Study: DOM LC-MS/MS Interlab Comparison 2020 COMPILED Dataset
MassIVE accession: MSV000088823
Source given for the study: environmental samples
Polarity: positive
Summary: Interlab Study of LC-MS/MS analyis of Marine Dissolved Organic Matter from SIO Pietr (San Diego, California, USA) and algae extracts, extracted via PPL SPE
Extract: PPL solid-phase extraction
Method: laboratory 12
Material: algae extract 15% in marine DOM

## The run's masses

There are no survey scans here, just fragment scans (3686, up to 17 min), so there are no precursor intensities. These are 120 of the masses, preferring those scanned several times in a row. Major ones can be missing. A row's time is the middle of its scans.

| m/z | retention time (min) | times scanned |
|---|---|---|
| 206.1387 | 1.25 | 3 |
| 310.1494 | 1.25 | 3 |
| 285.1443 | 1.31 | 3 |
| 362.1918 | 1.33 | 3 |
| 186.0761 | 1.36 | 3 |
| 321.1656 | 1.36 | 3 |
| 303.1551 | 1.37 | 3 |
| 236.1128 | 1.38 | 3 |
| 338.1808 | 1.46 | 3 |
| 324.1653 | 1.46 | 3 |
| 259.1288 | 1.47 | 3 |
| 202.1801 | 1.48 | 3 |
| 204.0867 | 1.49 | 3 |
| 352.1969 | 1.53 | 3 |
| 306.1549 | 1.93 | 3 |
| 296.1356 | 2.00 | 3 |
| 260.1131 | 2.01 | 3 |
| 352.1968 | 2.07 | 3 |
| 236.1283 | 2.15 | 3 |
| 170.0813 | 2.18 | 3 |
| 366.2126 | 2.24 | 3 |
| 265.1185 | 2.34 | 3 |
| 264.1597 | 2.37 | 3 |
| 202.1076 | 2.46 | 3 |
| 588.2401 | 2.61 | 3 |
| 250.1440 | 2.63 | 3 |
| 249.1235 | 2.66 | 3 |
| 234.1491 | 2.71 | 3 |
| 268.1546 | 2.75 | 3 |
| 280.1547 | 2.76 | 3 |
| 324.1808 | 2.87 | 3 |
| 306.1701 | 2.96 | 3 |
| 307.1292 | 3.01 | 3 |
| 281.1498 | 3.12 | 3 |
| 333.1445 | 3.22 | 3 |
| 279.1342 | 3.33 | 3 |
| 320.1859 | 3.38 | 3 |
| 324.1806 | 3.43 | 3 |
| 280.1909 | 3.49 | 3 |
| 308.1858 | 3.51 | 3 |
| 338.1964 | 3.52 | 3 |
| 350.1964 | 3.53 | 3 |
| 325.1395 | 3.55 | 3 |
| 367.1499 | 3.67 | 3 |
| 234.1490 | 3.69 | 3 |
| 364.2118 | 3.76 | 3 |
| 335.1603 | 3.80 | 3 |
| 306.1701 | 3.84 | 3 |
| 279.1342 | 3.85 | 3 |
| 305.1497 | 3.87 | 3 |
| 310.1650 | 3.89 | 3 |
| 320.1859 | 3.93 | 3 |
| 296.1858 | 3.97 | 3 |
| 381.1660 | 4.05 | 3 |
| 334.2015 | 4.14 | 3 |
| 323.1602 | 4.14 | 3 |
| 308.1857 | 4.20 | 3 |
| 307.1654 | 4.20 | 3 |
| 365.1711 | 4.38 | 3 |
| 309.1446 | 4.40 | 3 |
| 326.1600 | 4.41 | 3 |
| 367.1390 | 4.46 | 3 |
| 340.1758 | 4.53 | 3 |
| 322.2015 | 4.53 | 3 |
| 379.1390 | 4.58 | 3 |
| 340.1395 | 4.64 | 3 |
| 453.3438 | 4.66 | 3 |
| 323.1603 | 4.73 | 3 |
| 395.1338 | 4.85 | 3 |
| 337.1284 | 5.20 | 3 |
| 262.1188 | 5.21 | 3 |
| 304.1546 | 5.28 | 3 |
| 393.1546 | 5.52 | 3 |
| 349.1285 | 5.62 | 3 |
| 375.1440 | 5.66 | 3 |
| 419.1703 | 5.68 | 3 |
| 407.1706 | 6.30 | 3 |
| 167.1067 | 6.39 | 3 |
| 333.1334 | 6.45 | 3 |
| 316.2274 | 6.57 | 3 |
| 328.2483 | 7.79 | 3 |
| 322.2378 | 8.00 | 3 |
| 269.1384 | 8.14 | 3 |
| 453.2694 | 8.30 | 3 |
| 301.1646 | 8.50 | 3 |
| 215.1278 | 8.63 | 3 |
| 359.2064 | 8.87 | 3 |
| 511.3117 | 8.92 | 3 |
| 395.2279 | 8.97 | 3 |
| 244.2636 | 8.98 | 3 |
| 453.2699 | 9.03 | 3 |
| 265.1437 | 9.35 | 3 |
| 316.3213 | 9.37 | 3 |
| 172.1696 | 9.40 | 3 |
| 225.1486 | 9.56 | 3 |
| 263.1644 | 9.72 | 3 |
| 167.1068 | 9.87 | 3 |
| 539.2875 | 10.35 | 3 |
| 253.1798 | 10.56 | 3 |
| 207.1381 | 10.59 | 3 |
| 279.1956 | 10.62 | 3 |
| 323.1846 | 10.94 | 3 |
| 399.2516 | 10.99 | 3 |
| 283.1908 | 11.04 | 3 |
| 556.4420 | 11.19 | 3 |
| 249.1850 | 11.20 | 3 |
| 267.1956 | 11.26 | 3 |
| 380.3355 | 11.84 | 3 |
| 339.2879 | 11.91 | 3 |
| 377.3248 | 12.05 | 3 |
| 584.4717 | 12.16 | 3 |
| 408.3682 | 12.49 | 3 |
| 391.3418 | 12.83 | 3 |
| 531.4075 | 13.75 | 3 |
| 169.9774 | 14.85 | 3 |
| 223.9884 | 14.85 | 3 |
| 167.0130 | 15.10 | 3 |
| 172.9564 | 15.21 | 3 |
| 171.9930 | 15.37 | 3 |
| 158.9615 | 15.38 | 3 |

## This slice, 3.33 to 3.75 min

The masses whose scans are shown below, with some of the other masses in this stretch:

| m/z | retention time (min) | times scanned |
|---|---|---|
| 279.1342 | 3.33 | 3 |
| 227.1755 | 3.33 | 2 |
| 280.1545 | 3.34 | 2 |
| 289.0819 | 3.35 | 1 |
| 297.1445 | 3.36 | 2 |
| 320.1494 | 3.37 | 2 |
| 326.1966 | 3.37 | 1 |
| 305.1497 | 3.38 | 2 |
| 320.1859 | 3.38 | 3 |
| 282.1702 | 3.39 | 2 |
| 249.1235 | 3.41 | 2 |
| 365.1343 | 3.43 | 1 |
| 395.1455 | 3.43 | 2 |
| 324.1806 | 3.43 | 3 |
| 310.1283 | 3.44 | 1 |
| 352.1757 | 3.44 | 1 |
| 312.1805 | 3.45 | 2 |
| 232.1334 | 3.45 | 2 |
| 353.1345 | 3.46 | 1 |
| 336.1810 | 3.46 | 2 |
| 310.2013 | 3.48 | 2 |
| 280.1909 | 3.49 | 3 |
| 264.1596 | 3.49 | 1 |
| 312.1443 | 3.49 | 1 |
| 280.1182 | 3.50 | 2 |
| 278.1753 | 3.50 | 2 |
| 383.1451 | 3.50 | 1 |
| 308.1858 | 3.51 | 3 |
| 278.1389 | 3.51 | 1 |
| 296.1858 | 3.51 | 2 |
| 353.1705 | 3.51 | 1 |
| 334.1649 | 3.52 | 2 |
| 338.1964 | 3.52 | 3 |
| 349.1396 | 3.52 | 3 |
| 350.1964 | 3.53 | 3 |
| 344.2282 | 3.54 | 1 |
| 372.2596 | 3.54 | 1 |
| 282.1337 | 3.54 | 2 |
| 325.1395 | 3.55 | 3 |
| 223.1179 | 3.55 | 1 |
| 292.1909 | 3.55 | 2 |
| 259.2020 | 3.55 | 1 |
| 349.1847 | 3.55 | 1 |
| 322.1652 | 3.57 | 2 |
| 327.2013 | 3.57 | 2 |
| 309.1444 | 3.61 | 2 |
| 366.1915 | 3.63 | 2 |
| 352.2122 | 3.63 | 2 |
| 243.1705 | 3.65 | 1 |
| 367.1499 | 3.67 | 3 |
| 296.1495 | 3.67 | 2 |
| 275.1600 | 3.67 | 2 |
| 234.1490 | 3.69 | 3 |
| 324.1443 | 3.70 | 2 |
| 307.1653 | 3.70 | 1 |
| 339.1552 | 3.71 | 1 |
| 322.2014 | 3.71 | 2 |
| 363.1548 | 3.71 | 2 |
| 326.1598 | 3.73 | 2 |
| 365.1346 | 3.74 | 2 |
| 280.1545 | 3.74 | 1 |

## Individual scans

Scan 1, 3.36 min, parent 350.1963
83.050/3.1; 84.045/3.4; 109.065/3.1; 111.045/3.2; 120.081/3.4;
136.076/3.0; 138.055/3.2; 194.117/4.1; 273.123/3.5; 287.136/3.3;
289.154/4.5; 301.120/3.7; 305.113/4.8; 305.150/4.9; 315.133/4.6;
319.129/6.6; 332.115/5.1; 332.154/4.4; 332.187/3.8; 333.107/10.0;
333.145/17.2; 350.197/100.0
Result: Precursor loses H2O to 332.187. Small ions: 138.055 C7H8NO2+, 120.081 C8H10N+, 111.045 C6H7O2+, 109.065 C7H9O+, 84.045 C4H6NO+, 83.050 C5H7O+. Possible markers: 120.081 (phenylalanine immonium), 84.045 (glutamate or glutamine fragment). No confident formula. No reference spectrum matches.

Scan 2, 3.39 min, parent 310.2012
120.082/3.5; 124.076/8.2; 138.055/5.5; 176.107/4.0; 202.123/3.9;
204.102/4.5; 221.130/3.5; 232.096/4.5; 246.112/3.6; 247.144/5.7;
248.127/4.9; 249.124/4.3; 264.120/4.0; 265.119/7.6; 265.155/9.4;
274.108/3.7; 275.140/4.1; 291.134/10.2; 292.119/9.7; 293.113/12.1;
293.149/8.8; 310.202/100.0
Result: Best ion formula, uncertain: C17H28NO4+. A better scan would help confirm this.

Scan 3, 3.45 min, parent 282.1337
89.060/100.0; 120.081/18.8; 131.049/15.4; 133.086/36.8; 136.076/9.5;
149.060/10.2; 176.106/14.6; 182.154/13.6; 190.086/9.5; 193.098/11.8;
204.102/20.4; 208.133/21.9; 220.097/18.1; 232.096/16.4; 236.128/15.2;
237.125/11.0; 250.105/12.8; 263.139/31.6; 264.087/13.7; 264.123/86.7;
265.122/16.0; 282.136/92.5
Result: Likely formula C14H19NO5 ([M+H]+, ion C14H20NO5+). Estimated probability 0.98.
Peak assignments:
89.060 C4H9O2+
120.081 C8H10N+
131.049 C9H7O+
136.076 C8H10NO+
149.060 C9H9O2+
182.154 C11H20NO+
208.133 C12H18NO2+
220.097 C12H14NO3+
236.128 C13H18NO3+
264.123 C14H18NO4+
282.136 C14H20NO5+ (precursor)

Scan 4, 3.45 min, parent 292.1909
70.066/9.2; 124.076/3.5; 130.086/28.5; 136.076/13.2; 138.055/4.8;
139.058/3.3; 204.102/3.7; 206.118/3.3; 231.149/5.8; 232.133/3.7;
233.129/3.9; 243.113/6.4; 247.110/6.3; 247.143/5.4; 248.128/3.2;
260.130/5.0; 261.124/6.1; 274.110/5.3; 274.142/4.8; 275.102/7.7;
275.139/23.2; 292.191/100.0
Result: Best ion formula, uncertain: C17H26NO3+. This ion alone may not settle the call.

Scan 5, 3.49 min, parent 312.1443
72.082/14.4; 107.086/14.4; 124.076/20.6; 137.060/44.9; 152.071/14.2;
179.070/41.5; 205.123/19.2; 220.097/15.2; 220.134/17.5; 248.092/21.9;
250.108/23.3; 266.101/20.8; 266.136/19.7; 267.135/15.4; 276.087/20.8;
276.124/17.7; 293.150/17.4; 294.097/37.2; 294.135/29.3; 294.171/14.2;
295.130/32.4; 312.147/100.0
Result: Likely formula C15H21NO6 ([M+H]+, ion C15H22NO6+). Estimated probability 0.92.
Peak assignments:
72.082 C4H10N+
107.086 C8H11+
124.076 C7H10NO+
137.060 C8H9O2+
152.071 C8H10NO2+
179.070 C10H11O3+
205.123 C13H17O2+
220.097 C12H14NO3+
220.134 C13H18NO2+
248.092 C13H14NO4+
250.108 C13H16NO4+
276.124 C15H18NO4+
294.135 C15H20NO5+
312.147 C15H22NO6+ (precursor)

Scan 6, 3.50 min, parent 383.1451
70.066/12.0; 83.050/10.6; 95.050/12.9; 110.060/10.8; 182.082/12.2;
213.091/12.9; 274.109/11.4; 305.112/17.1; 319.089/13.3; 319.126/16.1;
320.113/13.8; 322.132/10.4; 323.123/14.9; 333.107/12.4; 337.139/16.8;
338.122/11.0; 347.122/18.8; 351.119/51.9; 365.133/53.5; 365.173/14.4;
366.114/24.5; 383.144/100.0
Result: Best ion formula, uncertain: C17H23N2O8+. A better scan would help confirm this. Estimated probability 0.78.
Peak assignments:
70.066 C4H8N+
83.050 C5H7O+
95.050 C6H7O+
110.060 C6H8NO+
182.082 C9H12NO3+
213.091 C14H13O2+
274.109 C15H16NO4+
305.112 C12H19NO8+•
320.113 C16H18NO6+
337.139 C16H21N2O6+
351.119 C16H19N2O7+
383.144 C17H23N2O8+ (precursor)

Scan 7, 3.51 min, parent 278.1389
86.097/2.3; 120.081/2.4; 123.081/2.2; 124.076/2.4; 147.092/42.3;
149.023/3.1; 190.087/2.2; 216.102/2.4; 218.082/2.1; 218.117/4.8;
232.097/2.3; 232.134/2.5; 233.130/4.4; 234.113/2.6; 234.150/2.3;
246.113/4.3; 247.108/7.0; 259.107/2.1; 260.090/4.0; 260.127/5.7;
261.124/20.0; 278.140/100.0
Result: Best ion formula, uncertain: C15H20NO4+. A better scan would help confirm this.

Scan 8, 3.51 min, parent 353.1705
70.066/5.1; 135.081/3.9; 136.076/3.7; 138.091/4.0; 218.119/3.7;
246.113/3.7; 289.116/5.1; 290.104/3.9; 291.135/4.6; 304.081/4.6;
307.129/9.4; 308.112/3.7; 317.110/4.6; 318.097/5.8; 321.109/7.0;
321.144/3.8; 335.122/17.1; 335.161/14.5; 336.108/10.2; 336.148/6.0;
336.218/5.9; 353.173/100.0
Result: Ion formula C17H25N2O6+; adduct and structure open. This ion alone may not settle the call.

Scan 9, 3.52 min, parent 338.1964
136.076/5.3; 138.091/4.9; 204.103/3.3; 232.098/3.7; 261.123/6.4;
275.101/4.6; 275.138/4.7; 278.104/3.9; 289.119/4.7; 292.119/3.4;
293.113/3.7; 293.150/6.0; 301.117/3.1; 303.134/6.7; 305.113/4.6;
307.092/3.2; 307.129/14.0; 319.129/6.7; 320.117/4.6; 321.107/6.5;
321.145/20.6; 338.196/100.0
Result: Ion formula C18H28NO5+; adduct and structure open. A better scan would help confirm this.

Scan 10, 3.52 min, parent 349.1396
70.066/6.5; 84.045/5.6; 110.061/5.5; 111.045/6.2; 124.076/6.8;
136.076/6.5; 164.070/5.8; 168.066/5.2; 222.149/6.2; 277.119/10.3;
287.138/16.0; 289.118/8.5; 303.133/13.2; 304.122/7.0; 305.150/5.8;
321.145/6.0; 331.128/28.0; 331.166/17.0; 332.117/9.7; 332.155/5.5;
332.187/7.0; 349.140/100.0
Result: Ion formula C17H21N2O6+; adduct and structure open. A better scan would help confirm this. Estimated probability 0.95.
Peak assignments:
70.066 C4H8N+
84.045 C4H6NO+
110.061 C6H8NO+
111.045 C6H7O2+
124.076 C7H10NO+
136.076 C8H10NO+
164.070 C9H10NO2+
168.066 C8H10NO3+
277.119 C14H17N2O4+
305.150 C16H21N2O4+
321.145 C16H21N2O5+
349.140 C17H21N2O6+ (precursor)

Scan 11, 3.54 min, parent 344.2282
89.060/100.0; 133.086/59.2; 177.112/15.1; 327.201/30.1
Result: [M+NH4]+ of C14H30O8: heptaethylene glycol, OCCOCCOCCOCCOCCOCCOCCO. Estimated probability 0.96.
Peak assignments:
89.060 C4H9O2+ (piece *CCOCCO)
177.112 C8H17O4+ (piece *CCOCCOCCOCCO)
327.201 C14H31O8+
Candidates for C14H30O8 [M+NH4]+, with the chance of each:
heptaethylene glycol, OCCOCCOCCOCCOCCOCCOCCO (96%)
not listed (4%)

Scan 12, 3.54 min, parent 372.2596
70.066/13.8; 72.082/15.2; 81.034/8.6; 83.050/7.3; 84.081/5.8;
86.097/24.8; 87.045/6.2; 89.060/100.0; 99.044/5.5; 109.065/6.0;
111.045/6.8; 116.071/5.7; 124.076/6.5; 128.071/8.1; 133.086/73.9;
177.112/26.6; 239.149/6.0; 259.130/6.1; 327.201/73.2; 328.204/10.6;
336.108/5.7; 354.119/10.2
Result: Best ion formula, uncertain: C16H38NO8+. Estimated probability 0.87. Likely class: Organooxygen compounds.
Peak assignments:
81.034 C5H5O+
83.050 C5H7O+
87.045 C4H7O2+
89.060 C4H9O2+
99.044 C5H7O2+
109.065 C7H9O+
111.045 C6H7O2+
177.112 C8H17O4+
239.149 C10H23O6+
327.201 C14H31O8+

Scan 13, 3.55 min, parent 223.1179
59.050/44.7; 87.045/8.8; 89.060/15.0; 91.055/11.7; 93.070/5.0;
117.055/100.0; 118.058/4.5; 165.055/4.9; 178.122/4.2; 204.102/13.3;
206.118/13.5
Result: Likely formula C9H18O6 ([M+H]+, ion C9H19O6+). Estimated probability 1.00.
Peak assignments:
59.050 C3H7O+
87.045 C4H7O2+
89.060 C4H9O2+
91.055 C7H7+
93.070 C7H9+
117.055 C5H9O3+

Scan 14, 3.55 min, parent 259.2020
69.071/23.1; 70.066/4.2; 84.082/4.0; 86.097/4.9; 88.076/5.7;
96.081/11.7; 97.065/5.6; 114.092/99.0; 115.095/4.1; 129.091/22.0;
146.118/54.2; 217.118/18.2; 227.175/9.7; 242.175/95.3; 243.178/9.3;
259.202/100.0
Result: Likely formula C13H26N2O3 ([M+H]+, ion C13H27N2O3+). Estimated probability 0.96. Likely class: Fatty Acyls.
Peak assignments:
69.071 C5H9+
70.066 C4H8N+
84.082 C5H10N+
86.097 C5H12N+
88.076 C4H10NO+
96.081 C6H10N+
97.065 C6H9O+
114.092 C6H12NO+
129.091 C7H13O2+
146.118 C7H16NO2+
227.175 C12H23N2O2+
242.175 C13H24NO3+
259.202 C13H27N2O3+ (precursor)
Candidates for C13H26N2O3 [M+H]+, with the chance of each:
methyl 6-(6-aminohexanoylamino)hexanoate, COC(=O)CCCCCNC(=O)CCCCCN (in silico) (14%)
not listed (86%)

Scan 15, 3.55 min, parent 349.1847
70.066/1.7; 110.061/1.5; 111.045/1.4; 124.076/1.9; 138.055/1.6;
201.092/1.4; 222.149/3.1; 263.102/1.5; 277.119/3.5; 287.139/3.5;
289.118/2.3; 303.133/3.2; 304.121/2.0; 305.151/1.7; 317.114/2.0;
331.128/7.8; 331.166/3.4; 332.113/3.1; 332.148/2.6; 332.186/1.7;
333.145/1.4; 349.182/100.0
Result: Elutes with scan 11, and the two masses fit one molecule, C14H30O8, as [M+NH4]+ there and [M+Na]+ here. Going by this scan only: Small ions: 124.076 C7H10NO+, 111.045 C6H7O2+, 110.061 C6H8NO+, 70.066 C4H8N+. Possible markers: 70.066 (proline immonium). No confident formula. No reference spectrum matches.

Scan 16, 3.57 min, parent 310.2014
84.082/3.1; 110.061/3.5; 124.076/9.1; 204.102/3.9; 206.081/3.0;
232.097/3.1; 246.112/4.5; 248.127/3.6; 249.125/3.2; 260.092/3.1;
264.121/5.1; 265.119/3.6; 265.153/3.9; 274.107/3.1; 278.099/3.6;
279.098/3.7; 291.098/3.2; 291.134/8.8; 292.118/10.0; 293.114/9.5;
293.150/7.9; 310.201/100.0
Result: Best ion formula, uncertain: C17H28NO4+. A better scan would help confirm this.

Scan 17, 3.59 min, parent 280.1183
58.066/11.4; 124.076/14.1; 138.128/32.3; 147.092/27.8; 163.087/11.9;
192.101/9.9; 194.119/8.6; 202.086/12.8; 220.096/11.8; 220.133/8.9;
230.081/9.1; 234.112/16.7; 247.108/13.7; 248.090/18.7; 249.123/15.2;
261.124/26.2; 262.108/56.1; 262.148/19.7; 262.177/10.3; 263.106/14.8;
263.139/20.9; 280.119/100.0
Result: Likely formula C14H17NO5 ([M+H]+, ion C14H18NO5+).

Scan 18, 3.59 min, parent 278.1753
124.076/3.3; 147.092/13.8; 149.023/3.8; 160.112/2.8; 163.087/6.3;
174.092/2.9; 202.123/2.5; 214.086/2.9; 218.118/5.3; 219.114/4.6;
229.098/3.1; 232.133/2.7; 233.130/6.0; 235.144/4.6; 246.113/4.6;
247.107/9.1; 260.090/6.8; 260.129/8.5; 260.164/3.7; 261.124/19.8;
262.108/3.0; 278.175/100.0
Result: Best ion formula, uncertain: C16H24NO3+.

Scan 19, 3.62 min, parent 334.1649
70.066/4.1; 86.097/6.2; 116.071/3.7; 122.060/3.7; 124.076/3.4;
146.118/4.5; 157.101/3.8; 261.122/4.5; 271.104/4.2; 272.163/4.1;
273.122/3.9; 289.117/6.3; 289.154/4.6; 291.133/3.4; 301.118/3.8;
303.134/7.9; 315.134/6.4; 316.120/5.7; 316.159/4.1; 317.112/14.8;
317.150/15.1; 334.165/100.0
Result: Best ion formula, uncertain: C18H24NO5+.

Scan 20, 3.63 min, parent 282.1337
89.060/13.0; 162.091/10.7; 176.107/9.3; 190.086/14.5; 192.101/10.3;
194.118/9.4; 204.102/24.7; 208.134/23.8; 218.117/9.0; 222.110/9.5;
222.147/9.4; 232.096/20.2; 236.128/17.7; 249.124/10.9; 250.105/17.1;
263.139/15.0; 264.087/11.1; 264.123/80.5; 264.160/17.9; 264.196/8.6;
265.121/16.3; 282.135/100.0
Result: Likely formula C14H19NO5 ([M+H]+, ion C14H20NO5+). Estimated probability 0.89.
Peak assignments:
89.060 C4H9O2+
176.107 C11H14NO+
194.118 C11H16NO2+
204.102 C12H14NO2+
208.134 C12H18NO2+
236.128 C13H18NO3+
264.123 C14H18NO4+
282.135 C14H20NO5+ (precursor)

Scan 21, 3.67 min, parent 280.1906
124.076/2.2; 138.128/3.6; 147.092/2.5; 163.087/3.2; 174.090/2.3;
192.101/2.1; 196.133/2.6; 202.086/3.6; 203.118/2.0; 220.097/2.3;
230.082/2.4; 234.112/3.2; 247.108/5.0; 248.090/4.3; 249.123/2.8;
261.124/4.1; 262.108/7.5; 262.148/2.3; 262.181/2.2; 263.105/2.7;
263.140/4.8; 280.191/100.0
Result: Best ion formula, uncertain: C16H26NO3+. A better scan would help confirm this.

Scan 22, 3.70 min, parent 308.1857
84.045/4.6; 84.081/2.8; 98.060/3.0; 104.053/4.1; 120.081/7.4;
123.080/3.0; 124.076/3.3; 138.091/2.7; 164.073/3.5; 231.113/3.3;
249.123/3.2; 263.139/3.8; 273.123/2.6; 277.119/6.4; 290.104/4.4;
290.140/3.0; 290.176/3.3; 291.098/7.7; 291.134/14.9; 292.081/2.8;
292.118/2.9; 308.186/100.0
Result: Best ion formula, uncertain: C17H26NO4+. This ion alone may not settle the call.

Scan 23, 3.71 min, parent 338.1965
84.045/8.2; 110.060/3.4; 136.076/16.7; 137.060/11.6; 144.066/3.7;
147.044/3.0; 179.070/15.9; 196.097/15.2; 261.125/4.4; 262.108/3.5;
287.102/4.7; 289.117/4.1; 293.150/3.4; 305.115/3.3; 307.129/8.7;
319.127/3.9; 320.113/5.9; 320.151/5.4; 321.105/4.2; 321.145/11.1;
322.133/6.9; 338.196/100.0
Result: Likely formula C18H27NO5 ([M+H]+, ion C18H28NO5+). Estimated probability 0.86.
Peak assignments:
84.045 C4H6NO+
110.060 C6H8NO+
136.076 C8H10NO+
137.060 C8H9O2+
144.066 C6H10NO3+
147.044 C9H7O2+
179.070 C10H11O3+
196.097 C10H14NO3+
338.196 C18H28NO5+ (precursor)

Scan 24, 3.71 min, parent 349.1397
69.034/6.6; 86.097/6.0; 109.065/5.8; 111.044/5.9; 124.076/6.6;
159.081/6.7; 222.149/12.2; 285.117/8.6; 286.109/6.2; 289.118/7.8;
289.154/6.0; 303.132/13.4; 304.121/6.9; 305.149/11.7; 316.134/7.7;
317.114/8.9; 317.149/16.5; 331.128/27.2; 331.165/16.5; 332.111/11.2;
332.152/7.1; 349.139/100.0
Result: Ion formula C17H21N2O6+; adduct and structure open. A better scan would help confirm this.

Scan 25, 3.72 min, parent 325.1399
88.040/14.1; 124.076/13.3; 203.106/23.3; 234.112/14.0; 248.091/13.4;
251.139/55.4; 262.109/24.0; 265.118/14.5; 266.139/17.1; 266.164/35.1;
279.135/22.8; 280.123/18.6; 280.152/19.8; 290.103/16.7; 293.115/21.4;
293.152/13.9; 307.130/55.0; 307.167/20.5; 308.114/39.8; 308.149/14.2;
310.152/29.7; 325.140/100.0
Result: Best ion formula, uncertain: C15H21N2O6+. Estimated probability 0.84.
Peak assignments:
88.040 C3H6NO2+
124.076 C7H10NO+
251.139 C13H19N2O3+
262.109 C14H16NO4+
266.139 C14H20NO4+
279.135 C14H19N2O4+
290.103 C15H16NO5+
293.115 C14H17N2O5+
307.130 C15H19N2O5+
308.114 C15H18NO6+
325.140 C15H21N2O6+ (precursor)

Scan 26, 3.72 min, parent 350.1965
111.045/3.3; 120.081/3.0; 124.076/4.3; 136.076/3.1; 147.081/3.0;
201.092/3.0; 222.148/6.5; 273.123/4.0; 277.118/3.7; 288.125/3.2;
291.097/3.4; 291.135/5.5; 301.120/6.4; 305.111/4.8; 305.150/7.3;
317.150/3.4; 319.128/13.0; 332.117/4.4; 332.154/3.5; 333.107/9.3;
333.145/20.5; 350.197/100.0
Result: Small ions: 136.076 C8H10NO+, 124.076 C7H10NO+, 120.081 C8H10N+, 111.045 C6H7O2+. Possible markers: 136.076 (tyrosine immonium). No confident formula. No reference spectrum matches.

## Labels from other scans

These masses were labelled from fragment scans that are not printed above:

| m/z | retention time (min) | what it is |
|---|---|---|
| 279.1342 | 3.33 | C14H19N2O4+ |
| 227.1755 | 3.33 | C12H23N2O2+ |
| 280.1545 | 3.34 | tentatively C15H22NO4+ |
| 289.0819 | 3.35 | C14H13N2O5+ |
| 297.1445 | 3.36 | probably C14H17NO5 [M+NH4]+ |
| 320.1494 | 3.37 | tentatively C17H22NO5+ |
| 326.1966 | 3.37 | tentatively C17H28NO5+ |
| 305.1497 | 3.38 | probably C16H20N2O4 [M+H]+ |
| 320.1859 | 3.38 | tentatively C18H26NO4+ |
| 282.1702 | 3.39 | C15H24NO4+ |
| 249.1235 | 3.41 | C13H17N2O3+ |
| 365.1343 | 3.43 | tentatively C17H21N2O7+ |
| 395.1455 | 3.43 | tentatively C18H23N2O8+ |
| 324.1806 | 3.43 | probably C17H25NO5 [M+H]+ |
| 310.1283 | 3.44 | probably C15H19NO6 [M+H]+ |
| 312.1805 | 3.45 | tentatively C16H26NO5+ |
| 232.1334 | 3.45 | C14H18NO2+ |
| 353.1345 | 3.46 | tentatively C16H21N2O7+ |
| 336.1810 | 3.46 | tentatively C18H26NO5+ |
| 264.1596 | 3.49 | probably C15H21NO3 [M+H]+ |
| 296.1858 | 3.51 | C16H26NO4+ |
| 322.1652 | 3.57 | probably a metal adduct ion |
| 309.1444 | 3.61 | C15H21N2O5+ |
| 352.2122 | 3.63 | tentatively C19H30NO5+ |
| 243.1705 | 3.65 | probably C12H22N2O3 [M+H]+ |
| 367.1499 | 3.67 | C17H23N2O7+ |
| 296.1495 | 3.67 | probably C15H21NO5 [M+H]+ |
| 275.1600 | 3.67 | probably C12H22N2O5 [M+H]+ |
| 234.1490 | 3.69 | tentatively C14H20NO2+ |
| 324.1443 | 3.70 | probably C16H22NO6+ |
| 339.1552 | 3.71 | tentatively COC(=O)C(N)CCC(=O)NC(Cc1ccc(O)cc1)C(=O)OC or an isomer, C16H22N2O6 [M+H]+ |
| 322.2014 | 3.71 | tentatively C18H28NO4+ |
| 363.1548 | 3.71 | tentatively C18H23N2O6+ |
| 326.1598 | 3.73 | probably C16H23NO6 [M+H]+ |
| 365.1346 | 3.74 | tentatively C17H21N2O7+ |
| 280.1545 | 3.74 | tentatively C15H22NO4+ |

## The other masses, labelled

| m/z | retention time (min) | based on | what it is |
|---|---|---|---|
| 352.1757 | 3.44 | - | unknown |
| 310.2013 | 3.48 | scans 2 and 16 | tentatively C17H28NO4+ |
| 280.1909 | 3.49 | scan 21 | tentatively C16H26NO3+ |
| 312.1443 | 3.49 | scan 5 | probably C15H21NO6 [M+H]+ |
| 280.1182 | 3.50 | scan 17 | probably C14H17NO5 [M+H]+ |
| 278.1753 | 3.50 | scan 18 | tentatively C16H24NO3+ |
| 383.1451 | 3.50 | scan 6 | tentatively C17H23N2O8+ |
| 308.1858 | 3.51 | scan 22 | tentatively C17H26NO4+ |
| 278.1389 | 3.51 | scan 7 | tentatively C15H20NO4+ |
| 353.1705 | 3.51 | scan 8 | probably C17H25N2O6+ |
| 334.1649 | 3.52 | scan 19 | tentatively C18H24NO5+ |
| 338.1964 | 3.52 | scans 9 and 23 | probably C18H27NO5 [M+H]+ |
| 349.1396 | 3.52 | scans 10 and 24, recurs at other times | probably C17H21N2O6+ (perhaps background, or a peak's tail) |
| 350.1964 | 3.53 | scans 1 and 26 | unknown |
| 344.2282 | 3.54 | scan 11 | heptaethylene glycol, C14H30O8 [M+NH4]+, usually a lab contaminant |
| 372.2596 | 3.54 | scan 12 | tentatively C16H38NO8+ |
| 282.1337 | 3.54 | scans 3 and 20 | probably C14H19NO5 [M+H]+ |
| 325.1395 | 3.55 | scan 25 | tentatively C15H21N2O6+ |
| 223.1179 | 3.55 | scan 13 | probably C9H18O6 [M+H]+ |
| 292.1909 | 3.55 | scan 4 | tentatively C17H26NO3+ |
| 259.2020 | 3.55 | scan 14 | probably C13H26N2O3 [M+H]+ |
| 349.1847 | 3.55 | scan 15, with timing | probably [M+Na]+ of the molecule that gives 344.2282 (heptaethylene glycol), usually a lab contaminant |
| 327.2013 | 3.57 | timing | probably [M+H]+ of the molecule that gives 344.2282 (heptaethylene glycol), usually a lab contaminant |
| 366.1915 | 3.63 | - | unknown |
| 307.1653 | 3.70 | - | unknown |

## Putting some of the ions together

- At 3.54 min, 3 masses probably come from one molecule, heptaethylene glycol (C14H30O8), usually a lab contaminant: 344.2282 [M+NH4]+, 327.2013 [M+H]+ and 349.1847 [M+Na]+.